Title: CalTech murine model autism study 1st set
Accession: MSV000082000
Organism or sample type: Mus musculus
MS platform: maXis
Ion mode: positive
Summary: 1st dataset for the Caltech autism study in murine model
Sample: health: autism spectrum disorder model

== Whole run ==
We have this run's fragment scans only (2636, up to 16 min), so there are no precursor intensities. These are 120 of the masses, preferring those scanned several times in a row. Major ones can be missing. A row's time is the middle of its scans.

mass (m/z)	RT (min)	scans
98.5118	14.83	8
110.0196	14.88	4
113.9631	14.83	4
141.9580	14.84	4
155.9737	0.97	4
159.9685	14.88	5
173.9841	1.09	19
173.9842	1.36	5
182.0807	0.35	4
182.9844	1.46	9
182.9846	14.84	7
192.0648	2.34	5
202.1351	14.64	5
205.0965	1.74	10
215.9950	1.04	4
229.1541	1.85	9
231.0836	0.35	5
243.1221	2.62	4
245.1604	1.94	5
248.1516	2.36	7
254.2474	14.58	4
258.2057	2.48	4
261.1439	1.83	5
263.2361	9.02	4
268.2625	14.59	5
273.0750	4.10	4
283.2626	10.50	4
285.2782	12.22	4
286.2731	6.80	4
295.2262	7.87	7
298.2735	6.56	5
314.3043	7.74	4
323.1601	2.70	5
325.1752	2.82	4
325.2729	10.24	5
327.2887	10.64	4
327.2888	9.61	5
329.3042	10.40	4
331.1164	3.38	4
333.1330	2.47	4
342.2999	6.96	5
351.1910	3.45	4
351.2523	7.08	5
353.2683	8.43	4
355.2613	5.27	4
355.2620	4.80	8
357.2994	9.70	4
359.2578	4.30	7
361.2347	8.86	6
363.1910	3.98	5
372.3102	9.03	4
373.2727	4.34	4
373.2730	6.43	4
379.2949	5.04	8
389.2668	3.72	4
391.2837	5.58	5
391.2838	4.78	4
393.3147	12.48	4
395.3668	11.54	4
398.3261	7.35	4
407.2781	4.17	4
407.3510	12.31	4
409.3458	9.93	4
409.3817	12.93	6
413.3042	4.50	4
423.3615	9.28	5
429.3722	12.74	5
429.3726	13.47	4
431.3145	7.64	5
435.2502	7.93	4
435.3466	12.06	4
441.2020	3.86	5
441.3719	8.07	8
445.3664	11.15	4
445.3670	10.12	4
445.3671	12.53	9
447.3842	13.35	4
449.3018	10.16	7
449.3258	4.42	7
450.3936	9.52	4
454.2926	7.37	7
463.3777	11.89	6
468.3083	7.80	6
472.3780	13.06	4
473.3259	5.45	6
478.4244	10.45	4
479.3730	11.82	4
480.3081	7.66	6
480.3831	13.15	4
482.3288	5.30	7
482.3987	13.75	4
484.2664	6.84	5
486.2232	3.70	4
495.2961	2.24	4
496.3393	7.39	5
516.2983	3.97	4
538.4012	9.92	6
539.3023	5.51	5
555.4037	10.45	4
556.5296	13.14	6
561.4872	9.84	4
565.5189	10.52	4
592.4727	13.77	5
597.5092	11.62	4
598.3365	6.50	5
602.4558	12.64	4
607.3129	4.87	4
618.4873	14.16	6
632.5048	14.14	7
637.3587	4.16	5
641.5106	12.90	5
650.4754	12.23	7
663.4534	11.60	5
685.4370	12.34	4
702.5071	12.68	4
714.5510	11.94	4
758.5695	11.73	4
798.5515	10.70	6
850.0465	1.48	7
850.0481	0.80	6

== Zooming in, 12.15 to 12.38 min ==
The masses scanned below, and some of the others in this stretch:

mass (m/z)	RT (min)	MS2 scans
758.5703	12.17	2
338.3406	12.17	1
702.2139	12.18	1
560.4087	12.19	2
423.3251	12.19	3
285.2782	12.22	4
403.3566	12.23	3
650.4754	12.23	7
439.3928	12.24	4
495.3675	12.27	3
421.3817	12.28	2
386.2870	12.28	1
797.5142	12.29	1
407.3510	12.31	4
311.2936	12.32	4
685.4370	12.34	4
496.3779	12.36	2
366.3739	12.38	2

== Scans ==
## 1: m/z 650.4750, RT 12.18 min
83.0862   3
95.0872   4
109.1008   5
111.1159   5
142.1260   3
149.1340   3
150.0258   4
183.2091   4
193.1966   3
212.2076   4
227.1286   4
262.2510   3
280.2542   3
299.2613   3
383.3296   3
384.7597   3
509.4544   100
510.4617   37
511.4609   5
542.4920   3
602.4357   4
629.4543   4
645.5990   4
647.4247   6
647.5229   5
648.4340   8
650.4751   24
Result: PE 29:0, C34H68NO8P, [M+H]+; phosphatidylethanolamine by its class-specific fragments. Only the total of carbons and double bonds is known.
Fragment ions:
  109.1008 = C8H13+
  111.1159 = C8H15+
  509.4544 = C32H61O4+
  650.4751 = C34H69NO8P+ (precursor)

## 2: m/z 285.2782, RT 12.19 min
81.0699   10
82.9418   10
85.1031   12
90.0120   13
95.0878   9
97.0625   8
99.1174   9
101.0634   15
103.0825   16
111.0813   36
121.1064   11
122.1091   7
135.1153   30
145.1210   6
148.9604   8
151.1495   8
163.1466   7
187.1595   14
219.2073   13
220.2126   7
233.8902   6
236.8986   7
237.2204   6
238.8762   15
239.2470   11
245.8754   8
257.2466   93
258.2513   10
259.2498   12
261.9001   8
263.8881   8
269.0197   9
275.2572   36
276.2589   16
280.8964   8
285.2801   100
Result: Mass differences fit C2H4 to 257.2466. Small ions: 81.0699 C6H9+. No formula scored well. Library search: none.

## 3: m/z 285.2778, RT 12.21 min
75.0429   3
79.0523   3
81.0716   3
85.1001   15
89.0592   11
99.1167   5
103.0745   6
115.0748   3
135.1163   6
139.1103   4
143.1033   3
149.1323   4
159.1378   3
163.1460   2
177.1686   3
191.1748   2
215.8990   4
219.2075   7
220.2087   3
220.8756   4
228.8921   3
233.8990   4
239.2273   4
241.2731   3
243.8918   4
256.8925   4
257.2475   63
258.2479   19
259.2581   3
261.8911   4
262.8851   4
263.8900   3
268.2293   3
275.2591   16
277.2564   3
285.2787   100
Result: Tentatively ethyl hexadecanoate, CCCCCCCCCCCCCCCC(=O)OCC or a related isomer (C18H36O2, [M+H]+). Likely class: Fatty Acyls.
Fragment ions:
  75.0429 = C3H7O2+
  85.1001 = C6H13+
  99.1167 = C7H15+
  103.0745 = C5H11O2+
  115.0748 = C6H11O2+
  135.1163 = C10H15+
  139.1103 = C9H15O+
  149.1323 = C11H17+
  159.1378 = C9H19O2+
  257.2475 = C16H33O2+
  285.2787 = C18H37O2+ (precursor)

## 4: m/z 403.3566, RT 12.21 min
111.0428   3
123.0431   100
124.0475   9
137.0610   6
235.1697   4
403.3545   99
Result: C27H47O2+; most likely C27H46O2 as [M+H]+. No structure assigned. A better scan would help confirm this.
Fragment ions:
  123.0431 = C7H7O2+
  403.3545 = C27H47O2+ (precursor)

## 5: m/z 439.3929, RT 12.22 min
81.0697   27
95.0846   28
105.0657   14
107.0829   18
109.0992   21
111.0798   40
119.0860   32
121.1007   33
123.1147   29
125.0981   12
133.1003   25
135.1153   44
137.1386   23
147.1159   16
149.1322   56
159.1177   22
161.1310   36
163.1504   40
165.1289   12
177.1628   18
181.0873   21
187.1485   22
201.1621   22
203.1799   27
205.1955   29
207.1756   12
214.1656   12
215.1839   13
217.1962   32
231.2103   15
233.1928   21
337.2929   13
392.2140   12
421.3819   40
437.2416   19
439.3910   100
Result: Ion formula C31H51O+; adduct and structure open. A better scan would help confirm this.

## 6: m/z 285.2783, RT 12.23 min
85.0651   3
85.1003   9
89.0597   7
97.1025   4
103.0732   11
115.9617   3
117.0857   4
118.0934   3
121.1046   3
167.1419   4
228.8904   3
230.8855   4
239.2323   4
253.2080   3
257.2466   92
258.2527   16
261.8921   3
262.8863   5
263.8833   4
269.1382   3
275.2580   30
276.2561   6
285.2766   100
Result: Tentatively ethyl hexadecanoate, CCCCCCCCCCCCCCCC(=O)OCC or a related isomer (C18H36O2, [M+H]+). Likely class: Fatty Acyls. A better scan would help confirm this.
Fragment ions:
  85.1003 = C6H13+
  257.2466 = C16H33O2+
  285.2766 = C18H37O2+ (precursor)

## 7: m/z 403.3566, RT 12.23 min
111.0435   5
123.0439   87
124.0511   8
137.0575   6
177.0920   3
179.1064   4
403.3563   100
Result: C27H47O2+; most likely C27H46O2 as [M+H]+. No structure assigned. A better scan would help confirm this.
Fragment ions:
  111.0435 = C6H7O2+
  123.0439 = C7H7O2+
  179.1064 = C11H15O2+
  403.3563 = C27H47O2+ (precursor)

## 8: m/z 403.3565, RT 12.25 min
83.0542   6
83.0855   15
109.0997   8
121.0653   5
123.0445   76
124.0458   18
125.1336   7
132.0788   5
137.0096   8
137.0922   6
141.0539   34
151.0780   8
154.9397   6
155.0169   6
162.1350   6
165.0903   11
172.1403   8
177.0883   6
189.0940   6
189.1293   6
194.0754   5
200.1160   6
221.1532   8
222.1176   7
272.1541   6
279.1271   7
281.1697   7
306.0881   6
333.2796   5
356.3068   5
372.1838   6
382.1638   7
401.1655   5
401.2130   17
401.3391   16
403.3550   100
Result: Ion formula C27H47O2+; adduct and structure open.

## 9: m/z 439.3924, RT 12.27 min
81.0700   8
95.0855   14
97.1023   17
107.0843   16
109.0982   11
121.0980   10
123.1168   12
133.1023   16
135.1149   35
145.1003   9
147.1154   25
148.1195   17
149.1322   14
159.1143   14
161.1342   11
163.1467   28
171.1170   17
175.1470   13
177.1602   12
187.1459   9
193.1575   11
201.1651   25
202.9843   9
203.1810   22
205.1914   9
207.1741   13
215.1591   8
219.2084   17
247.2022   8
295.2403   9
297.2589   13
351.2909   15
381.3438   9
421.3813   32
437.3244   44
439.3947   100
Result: Ion formula C31H51O+; adduct and structure open.

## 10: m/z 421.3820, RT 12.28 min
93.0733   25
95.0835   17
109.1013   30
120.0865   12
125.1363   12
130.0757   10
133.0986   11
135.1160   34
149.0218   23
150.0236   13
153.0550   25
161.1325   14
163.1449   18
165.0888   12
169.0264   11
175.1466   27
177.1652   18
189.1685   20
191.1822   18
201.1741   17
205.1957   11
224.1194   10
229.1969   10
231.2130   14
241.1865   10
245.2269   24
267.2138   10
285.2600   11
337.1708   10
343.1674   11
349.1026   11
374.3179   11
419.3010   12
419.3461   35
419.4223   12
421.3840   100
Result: Ion formula C31H49+; adduct and structure open. Another ion of the same compound would help confirm this. Much of the strong signal is not assigned to this ion.

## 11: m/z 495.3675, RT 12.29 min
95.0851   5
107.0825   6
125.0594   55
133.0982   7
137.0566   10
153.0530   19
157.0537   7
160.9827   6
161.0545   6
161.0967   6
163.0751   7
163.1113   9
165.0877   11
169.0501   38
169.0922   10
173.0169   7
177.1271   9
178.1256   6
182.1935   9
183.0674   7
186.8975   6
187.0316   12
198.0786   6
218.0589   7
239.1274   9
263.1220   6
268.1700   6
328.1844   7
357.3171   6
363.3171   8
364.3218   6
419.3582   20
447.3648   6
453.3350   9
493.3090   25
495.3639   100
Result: Mass differences fit CH4S to 447.3648. Small ions: 163.1113 C11H15O+, 125.0594 C7H9O2+, 95.0851 C7H11+. No formula scored well. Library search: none.

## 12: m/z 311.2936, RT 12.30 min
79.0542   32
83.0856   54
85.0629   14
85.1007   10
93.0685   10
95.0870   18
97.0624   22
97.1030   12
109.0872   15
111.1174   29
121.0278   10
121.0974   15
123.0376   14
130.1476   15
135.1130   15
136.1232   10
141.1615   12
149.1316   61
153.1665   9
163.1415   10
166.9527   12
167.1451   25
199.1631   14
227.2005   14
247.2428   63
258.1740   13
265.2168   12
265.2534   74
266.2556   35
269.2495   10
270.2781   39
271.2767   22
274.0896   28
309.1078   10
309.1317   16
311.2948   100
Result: Ion formula C20H39O2+; adduct and structure open.

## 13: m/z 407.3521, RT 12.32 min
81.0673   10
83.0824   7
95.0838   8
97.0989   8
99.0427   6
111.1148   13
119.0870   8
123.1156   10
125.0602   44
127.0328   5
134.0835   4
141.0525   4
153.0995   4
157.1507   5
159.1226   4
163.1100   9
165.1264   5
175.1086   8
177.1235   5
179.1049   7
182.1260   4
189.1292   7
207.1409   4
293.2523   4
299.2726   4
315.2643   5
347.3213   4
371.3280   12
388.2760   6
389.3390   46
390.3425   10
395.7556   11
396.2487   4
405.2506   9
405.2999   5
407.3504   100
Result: Best ion formula, uncertain: C26H47O3+.

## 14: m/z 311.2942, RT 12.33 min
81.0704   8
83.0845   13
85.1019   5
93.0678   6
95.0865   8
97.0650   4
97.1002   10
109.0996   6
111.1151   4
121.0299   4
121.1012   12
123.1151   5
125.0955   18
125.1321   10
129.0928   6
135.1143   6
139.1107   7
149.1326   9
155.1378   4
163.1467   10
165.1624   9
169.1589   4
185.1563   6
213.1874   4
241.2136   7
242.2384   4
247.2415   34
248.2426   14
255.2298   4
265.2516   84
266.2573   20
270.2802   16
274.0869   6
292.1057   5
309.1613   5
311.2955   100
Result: Mass differences fit C2H6O to 265.2516. Formula candidates: C20H39O2+ 0.78. The first would be C20H38O2 as [M+H]+. Assuming C20H39O2+: fragments: 265.2516 C18H33O+, 247.2415 C18H31+, 169.1589 C11H21O+, 165.1624 C12H21+, 163.1467 C12H19+, 149.1326 C11H17+, 139.1107 C9H15O+, 125.1321 C9H17+, 125.0955 C8H13O+, 121.1012 C9H13+, 97.1002 C7H13+, 97.0650 C6H9O+, 85.1019 C6H13+, 83.0845 C6H11+, 81.0704 C6H9+. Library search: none.

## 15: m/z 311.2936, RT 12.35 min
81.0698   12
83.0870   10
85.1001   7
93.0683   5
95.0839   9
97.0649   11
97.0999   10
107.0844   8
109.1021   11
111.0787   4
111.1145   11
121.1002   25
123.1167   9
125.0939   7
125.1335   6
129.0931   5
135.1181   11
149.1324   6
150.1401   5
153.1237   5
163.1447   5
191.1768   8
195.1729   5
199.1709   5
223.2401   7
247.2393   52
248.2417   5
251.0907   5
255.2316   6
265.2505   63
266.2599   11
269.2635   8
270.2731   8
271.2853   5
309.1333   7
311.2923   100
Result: [M+H]+ of FA 18:1 ethyl ester, C20H38O2.

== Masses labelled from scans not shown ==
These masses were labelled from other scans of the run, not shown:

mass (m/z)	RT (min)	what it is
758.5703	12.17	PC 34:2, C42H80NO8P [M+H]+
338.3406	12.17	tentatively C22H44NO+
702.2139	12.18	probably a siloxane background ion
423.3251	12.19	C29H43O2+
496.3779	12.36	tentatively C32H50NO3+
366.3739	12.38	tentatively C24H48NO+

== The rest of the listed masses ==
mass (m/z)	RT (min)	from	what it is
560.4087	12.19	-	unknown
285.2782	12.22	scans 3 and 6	tentatively ethyl hexadecanoate or an isomer, C18H36O2 [M+H]+
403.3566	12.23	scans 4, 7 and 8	probably C27H46O2 [M+H]+
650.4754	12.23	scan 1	PE 29:0, C34H68NO8P [M+H]+
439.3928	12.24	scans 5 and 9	probably C31H51O+
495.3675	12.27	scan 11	unknown
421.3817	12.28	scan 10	probably C31H49+ (the spectrum may be mixed)
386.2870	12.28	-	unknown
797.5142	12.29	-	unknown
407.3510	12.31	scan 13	tentatively C26H47O3+
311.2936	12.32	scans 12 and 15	likely FA 18:1 ethyl ester, C20H38O2 [M+H]+
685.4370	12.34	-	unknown